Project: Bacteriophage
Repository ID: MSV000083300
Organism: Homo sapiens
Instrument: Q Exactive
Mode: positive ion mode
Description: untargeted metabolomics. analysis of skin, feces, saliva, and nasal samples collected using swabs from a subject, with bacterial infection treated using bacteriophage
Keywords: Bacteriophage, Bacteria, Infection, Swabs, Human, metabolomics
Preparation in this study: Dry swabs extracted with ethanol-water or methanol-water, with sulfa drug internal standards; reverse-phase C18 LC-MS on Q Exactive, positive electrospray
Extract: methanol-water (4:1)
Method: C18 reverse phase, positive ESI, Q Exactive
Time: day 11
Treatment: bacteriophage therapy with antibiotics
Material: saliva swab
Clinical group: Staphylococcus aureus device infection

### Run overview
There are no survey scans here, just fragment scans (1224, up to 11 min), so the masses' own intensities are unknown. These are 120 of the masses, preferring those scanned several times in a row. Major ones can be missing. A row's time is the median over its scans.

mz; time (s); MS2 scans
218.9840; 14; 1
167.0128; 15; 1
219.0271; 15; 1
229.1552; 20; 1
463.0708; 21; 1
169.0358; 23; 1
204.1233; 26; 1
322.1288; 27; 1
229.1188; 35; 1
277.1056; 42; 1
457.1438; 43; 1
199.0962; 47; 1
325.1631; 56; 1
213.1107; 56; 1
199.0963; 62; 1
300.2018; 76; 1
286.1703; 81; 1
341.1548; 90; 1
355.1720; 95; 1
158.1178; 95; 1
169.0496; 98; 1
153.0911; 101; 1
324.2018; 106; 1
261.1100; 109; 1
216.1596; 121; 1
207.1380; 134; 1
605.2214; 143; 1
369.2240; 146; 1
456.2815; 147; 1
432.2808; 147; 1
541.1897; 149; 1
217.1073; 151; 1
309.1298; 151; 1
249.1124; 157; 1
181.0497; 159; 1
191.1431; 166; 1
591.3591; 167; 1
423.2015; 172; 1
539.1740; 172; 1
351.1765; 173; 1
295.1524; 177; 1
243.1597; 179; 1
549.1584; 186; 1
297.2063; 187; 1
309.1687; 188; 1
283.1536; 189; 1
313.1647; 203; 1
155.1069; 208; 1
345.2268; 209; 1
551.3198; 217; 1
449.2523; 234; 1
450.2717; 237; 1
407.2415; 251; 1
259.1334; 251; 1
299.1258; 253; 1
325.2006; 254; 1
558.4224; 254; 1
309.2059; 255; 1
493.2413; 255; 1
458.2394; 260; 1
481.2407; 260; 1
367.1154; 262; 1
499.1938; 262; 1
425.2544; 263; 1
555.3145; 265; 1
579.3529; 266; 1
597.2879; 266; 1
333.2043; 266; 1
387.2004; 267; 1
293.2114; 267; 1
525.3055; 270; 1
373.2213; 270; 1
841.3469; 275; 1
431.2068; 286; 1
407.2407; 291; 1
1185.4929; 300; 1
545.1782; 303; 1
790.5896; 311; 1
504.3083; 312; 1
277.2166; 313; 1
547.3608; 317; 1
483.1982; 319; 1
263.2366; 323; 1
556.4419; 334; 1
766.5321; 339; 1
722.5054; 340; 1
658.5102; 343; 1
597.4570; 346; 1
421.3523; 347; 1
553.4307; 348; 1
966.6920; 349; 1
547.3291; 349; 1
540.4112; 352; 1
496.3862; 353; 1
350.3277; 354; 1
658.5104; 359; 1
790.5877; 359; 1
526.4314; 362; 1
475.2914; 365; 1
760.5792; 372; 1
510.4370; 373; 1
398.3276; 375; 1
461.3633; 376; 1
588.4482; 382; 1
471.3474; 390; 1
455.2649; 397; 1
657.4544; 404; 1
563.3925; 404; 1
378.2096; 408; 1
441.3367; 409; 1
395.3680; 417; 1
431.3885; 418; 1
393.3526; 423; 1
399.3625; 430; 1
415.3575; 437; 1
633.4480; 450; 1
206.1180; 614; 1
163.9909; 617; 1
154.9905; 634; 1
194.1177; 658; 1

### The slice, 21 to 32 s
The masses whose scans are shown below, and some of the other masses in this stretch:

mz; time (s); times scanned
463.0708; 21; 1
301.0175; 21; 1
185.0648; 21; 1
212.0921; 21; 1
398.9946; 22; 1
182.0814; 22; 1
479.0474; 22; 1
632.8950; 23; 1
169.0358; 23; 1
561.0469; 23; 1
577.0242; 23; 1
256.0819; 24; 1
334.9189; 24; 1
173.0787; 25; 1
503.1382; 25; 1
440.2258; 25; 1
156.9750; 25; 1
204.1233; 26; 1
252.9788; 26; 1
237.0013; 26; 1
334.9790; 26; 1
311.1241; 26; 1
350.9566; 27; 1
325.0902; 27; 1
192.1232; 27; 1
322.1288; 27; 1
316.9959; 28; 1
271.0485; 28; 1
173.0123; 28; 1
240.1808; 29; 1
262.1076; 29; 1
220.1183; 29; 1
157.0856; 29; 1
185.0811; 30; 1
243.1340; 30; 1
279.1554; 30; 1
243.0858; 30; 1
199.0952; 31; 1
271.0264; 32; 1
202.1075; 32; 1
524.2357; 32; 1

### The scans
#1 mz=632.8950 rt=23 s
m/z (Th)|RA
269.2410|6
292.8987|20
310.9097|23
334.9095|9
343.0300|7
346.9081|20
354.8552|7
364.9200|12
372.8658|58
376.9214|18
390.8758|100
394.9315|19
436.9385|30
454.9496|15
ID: Likely inorganic or metal-containing ion. Confidence 0.80.

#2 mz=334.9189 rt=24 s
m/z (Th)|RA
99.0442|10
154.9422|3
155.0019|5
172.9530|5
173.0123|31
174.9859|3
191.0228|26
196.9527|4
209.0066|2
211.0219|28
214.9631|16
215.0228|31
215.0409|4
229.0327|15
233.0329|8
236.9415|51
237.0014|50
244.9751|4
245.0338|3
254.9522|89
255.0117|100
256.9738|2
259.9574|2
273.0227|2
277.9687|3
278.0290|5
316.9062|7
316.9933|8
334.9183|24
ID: Likely inorganic or metal-containing ion. A better scan would help confirm this. Confidence 0.69.

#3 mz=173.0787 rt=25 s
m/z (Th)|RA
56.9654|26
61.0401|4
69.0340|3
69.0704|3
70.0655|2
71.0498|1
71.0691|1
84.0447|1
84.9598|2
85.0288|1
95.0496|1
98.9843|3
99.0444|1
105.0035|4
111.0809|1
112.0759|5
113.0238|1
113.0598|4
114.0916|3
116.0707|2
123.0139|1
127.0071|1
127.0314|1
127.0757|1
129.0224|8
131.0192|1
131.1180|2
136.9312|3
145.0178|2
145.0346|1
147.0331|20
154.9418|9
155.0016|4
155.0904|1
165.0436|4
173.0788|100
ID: Best ion formula, uncertain: C6H14NaO4+.

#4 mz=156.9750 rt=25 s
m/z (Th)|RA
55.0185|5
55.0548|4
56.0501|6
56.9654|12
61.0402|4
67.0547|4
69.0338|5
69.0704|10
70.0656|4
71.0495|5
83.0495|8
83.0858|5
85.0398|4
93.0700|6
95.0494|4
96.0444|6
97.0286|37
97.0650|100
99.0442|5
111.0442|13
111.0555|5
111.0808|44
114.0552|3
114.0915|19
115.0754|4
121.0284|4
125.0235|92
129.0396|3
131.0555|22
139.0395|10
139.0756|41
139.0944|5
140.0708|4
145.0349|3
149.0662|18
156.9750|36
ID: No confident formula. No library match.

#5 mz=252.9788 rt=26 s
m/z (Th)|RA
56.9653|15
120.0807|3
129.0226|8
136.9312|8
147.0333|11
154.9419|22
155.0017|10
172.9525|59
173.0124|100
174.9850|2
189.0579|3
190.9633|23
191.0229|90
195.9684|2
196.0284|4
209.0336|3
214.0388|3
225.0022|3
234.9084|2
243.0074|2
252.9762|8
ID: Likely metal adduct ion. Confidence 0.63.

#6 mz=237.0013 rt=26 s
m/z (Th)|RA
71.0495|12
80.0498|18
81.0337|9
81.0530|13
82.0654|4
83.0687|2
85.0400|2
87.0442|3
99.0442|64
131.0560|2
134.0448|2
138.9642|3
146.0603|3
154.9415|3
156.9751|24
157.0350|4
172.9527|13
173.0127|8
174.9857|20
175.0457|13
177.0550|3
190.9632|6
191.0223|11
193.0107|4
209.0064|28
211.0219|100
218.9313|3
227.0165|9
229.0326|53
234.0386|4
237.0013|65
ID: Mass differences fit CO to 209.0064. Low-mass fragments fit 81.0337 C5H5O+. No confident formula. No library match.

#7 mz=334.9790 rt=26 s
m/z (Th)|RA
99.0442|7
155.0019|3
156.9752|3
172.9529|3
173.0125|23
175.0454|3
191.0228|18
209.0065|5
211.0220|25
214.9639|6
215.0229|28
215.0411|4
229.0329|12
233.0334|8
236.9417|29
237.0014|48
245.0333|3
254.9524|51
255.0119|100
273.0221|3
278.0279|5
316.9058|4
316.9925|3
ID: Mass differences fit HPO3 to 255.0119, H3PO4 to 237.0014. Low-mass fragments fit 99.0442 C5H7O2+. No confident formula. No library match.

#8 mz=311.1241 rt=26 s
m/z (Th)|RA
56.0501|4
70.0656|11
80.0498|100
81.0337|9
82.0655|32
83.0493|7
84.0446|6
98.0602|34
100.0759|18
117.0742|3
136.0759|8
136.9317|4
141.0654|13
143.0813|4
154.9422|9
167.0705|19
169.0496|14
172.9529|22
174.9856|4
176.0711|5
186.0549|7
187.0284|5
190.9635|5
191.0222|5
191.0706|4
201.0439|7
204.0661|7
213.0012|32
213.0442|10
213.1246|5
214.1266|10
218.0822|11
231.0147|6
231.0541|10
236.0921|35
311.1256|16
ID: Best ion formula, uncertain: C14H19N2O6+. Confidence 0.69.
Peak assignments: m/z 70.0656 C4H8N+; m/z 80.0498 C5H6N+; m/z 81.0337 C5H5O+; m/z 82.0655 C5H8N+; m/z 83.0493 C5H7O+; m/z 84.0446 C4H6NO+; m/z 98.0602 C5H8NO+; m/z 100.0759 C5H10NO+; m/z 136.0759 C8H10NO+; m/z 141.0654 C6H9N2O2+; m/z 143.0813 C6H11N2O2+; m/z 167.0705 C9H11O3+; m/z 169.0496 C8H9O4+; m/z 176.0711 C10H10NO2+; m/z 186.0549 C11H8NO2+; m/z 204.0661 C11H10NO3+; m/z 213.1246 C10H17N2O3+ (C4H2O3 lost); m/z 218.0822 C12H12NO3+ (C2H7NO3 lost); m/z 236.0921 C12H14NO4+ (C2H5NO2 lost); m/z 311.1256 C14H19N2O6+ (precursor)

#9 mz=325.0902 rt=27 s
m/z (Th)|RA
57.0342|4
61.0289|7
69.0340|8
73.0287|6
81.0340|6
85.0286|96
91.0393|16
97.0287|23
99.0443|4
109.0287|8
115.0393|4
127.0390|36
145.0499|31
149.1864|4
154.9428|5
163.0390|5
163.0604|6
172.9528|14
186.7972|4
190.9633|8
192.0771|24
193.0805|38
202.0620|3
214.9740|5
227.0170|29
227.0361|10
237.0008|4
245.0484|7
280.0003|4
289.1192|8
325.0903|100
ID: Low-mass fragments fit 163.0604 C6H11O5+, 145.0499 C6H9O4+, 127.0390 C6H7O3+, 109.0287 C6H5O2+, 97.0287 C5H5O2+, 91.0393 C3H7O3+, 85.0286 C4H5O2+, 81.0340 C5H5O+, 73.0287 C3H5O2+, 69.0340 C4H5O+, 61.0289 C2H5O2+. No confident formula. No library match.

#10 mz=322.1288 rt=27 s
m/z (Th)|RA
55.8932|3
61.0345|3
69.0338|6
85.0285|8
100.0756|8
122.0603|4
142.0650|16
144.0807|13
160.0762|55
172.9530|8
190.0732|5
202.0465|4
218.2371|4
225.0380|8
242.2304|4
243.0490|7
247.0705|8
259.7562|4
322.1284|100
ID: Best ion formula, uncertain: C16H20NO6+. Confidence 0.75.
Candidates for C16H19NO6 [M+H]+, with the chance of each: Cc1ccc2c(OC3OC(CO)C(O)C(O)C3O)ccnc2c1 0.20; Cc1ccc2nccc(OC3OC(CO)C(O)C(O)C3O)c2c1 0.15; Cc1ccc2cc(OC3OC(CO)C(O)C(O)C3O)ccc2n1 0.10; Cc1cccc2c(OC3OC(CO)C(O)C(O)C3O)ccnc12 0.04; Cc1cccc2nccc(OC3OC(CO)C(O)C(O)C3O)c12 0.03; other 0.48
Peak assignments: m/z 69.0338 C4H5O+; m/z 85.0285 C4H5O2+; m/z 100.0756 C5H10NO+; m/z 122.0603 C7H8NO+; m/z 142.0650 C10H8N+; m/z 144.0807 C10H10N+; m/z 160.0762 C10H10NO+; m/z 322.1284 C16H20NO6+ (precursor)

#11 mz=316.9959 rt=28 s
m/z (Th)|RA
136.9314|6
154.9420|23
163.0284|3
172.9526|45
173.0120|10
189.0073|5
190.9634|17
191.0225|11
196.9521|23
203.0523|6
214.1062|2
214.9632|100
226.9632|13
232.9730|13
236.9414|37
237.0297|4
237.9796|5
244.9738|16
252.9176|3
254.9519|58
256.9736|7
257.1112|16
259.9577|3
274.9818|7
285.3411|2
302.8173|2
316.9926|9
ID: Likely inorganic or metal-containing ion. Confidence 0.80.

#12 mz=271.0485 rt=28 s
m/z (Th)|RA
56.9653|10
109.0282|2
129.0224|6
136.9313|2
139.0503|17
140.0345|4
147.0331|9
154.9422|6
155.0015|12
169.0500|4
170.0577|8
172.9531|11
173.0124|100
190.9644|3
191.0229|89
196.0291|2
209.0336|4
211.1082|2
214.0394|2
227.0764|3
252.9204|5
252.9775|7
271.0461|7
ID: Likely metal adduct ion. Confidence 0.67.

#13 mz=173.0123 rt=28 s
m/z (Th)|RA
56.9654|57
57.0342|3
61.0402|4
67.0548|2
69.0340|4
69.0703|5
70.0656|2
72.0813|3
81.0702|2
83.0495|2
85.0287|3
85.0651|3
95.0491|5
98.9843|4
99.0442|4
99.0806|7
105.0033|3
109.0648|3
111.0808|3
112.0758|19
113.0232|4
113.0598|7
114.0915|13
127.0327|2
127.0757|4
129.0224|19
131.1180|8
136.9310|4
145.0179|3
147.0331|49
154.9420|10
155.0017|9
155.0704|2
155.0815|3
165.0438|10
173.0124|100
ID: Probably not a sample metabolite as such: calcium adduct ion, CaC5H9O4+. Confidence 0.53.

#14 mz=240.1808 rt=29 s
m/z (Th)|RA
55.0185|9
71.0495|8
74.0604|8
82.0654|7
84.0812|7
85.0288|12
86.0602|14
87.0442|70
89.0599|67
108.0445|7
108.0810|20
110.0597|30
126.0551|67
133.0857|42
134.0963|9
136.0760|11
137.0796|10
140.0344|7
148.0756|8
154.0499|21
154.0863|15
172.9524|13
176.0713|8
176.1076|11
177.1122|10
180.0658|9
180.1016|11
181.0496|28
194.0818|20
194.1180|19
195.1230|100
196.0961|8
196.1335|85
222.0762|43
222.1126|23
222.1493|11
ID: Best ion formula, uncertain: C10H26NO5+.

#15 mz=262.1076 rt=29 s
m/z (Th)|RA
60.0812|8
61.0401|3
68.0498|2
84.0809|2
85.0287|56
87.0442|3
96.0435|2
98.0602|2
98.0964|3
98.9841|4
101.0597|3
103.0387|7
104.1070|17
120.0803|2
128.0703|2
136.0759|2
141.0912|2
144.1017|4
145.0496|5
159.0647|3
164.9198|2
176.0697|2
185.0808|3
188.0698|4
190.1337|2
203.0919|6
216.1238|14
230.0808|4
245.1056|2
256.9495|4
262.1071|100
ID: Composition C14H16NO4+; not identified further. Confidence 0.92.
Peak assignments: m/z 60.0812 C3H10N+; m/z 85.0287 C4H5O2+; m/z 87.0442 C4H7O2+; m/z 98.0964 C6H12N+; m/z 101.0597 C5H9O2+; m/z 103.0387 C4H7O3+; m/z 136.0759 C8H10NO+; m/z 141.0912 C8H13O2+; m/z 145.0496 C6H9O4+; m/z 159.0647 C7H11O4+; m/z 185.0808 C9H13O4+ (C5H3N lost); m/z 230.0808 C13H12NO3+ (CH4O lost); m/z 262.1071 C14H16NO4+ (precursor)

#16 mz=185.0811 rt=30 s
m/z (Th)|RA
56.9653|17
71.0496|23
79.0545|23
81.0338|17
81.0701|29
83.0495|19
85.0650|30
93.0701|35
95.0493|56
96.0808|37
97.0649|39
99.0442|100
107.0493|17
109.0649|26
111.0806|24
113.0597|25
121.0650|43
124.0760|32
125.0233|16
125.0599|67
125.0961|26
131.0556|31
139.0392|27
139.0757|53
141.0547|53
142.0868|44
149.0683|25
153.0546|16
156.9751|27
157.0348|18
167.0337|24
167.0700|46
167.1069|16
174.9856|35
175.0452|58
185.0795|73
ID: Mass differences fit H2O to 167.0700, CH2O2 to 139.0757, C2H4O2 to 125.0599, CH2O2 + H2O to 121.0650. Low-mass fragments fit 153.0546 C8H9O3+, 141.0547 C7H9O3+, 139.0392 C7H7O3+, 125.0961 C8H13O+, 125.0599 C7H9O2+, 125.0233 C6H5O3+, 124.0760 C7H10NO+, 121.0650 C8H9O+, 113.0597 C6H9O2+, 111.0806 C7H11O+, 109.0649 C7H9O+, 107.0493 C7H7O+, 99.0442 C5H7O2+, 97.0649 C6H9O+, 95.0493 C6H7O+, 93.0701 C7H9+, 85.0650 C5H9O+, 83.0495 C5H7O+, 81.0701 C6H9+, 81.0338 C5H5O+, 79.0545 C6H7+, 71.0496 C4H7O+. No confident formula. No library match.

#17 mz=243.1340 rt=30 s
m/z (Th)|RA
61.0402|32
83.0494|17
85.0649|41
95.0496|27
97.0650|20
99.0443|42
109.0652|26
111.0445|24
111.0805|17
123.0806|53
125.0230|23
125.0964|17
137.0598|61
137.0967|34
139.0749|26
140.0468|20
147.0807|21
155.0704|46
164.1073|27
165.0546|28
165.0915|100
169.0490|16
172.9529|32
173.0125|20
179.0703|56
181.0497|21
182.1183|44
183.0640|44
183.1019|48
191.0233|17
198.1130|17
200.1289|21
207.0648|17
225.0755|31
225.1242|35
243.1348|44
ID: Best ion formula, uncertain: C11H19N2O4+. Confidence 0.79.
Peak assignments: m/z 83.0494 C5H7O+; m/z 85.0649 C5H9O+; m/z 95.0496 C6H7O+; m/z 97.0650 C6H9O+; m/z 99.0443 C5H7O2+; m/z 109.0652 C7H9O+; m/z 111.0445 C6H7O2+; m/z 111.0805 C7H11O+; m/z 123.0806 C8H11O+; m/z 125.0230 C6H5O3+; m/z 125.0964 C8H13O+; m/z 137.0598 C8H9O2+; m/z 137.0967 C9H13O+; m/z 139.0749 C8H11O2+; m/z 140.0468 C7H8O3+•; m/z 147.0807 C10H11O+; m/z 155.0704 C8H11O3+ (C3H8N2O lost); m/z 164.1073 C10H14NO+ (CH5NO3 lost); m/z 165.0546 C9H9O3+; m/z 165.0915 C10H13O2+ (CH6N2O2 lost); m/z 169.0490 C8H9O4+ (C3H10N2 lost); m/z 179.0703 C10H11O3+; m/z 182.1183 C10H16NO2+ (CH3NO2 lost); m/z 183.1019 C10H15O3+ (CH4N2O lost); m/z 198.1130 C10H16NO3+ (CH3NO lost); m/z 200.1289 C10H18NO3+ (HNCO lost); m/z 225.1242 C11H17N2O3+ (H2O lost); m/z 243.1348 C11H19N2O4+ (precursor)

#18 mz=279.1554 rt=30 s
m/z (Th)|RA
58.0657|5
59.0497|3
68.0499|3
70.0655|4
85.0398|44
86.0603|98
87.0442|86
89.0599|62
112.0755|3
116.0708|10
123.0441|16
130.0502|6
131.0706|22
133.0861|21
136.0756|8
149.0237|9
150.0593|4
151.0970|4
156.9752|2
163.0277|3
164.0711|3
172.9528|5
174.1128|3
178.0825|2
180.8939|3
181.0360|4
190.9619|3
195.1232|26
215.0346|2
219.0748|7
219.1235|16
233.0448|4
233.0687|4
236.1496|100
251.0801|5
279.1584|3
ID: Best ion formula, uncertain: C11H23N2O6+. Confidence 0.82.
Peak assignments: m/z 58.0657 C3H8N+; m/z 85.0398 C3H5N2O+; m/z 86.0603 C4H8NO+; m/z 87.0442 C4H7O2+; m/z 89.0599 C4H9O2+; m/z 116.0708 C5H10NO2+; m/z 123.0441 C7H7O2+; m/z 130.0502 C5H8NO3+; m/z 131.0706 C6H11O3+; m/z 133.0861 C6H13O3+; m/z 136.0756 C8H10NO+; m/z 149.0237 C8H5O3+; m/z 151.0970 C6H15O4+; m/z 195.1232 C8H19O5+ (C3H4N2O lost); m/z 219.1235 C10H19O5+ (CH4N2O lost); m/z 236.1496 C10H22NO5+ (HNCO lost); m/z 279.1584 C11H23N2O6+ (precursor)

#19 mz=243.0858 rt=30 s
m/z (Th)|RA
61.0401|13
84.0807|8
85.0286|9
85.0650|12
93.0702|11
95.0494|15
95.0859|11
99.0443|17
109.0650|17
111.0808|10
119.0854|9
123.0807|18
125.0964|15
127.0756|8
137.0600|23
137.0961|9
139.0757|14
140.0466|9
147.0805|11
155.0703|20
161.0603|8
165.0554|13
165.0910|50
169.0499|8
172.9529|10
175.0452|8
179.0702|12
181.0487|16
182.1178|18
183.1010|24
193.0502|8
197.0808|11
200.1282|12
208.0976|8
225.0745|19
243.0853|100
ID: Mass differences fit H2O to 225.0745, CH2O2 to 197.0808, CH2O2 + H2O to 179.0702. Low-mass fragments fit 169.0499 C8H9O4+, 155.0703 C8H11O3+, 137.0961 C9H13O+, 127.0756 C7H11O2+, 125.0964 C8H13O+, 123.0807 C8H11O+, 111.0808 C7H11O+, 109.0650 C7H9O+, 99.0443 C5H7O2+, 95.0859 C7H11+, 95.0494 C6H7O+, 93.0702 C7H9+, 85.0650 C5H9O+, 85.0286 C4H5O2+, 84.0807 C5H10N+. Often a marker: 84.0807 (lysine or pipecolate immonium); isomers are possible. No confident formula. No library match.

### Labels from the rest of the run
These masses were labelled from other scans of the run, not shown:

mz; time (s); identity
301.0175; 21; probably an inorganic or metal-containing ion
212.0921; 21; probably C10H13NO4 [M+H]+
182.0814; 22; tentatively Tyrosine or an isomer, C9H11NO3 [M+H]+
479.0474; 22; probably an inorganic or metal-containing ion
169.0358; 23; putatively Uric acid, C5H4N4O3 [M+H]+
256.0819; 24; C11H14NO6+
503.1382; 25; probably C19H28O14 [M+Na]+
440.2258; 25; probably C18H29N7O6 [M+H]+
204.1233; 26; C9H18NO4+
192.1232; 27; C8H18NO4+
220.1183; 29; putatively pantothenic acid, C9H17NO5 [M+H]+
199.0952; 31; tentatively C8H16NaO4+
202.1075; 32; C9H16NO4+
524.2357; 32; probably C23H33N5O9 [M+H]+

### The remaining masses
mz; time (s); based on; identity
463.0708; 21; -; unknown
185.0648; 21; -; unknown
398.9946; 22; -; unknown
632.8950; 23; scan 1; probably an inorganic or metal-containing ion
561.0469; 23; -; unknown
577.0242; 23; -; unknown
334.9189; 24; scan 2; probably an inorganic or metal-containing ion
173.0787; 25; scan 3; tentatively C6H14NaO4+
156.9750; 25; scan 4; unknown
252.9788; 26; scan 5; probably a metal adduct ion
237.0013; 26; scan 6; unknown
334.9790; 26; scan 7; unknown
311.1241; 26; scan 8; tentatively C14H19N2O6+
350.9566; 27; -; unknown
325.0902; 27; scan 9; unknown
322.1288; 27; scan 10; tentatively C16H20NO6+
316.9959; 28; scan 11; probably an inorganic or metal-containing ion
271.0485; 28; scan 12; probably a metal adduct ion
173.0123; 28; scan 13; probably a calcium adduct ion
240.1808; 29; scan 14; tentatively C10H26NO5+
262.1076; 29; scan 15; C14H16NO4+
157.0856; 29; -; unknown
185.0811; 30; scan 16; unknown
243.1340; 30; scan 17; tentatively C11H19N2O4+
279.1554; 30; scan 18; tentatively C11H23N2O6+
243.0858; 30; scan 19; unknown
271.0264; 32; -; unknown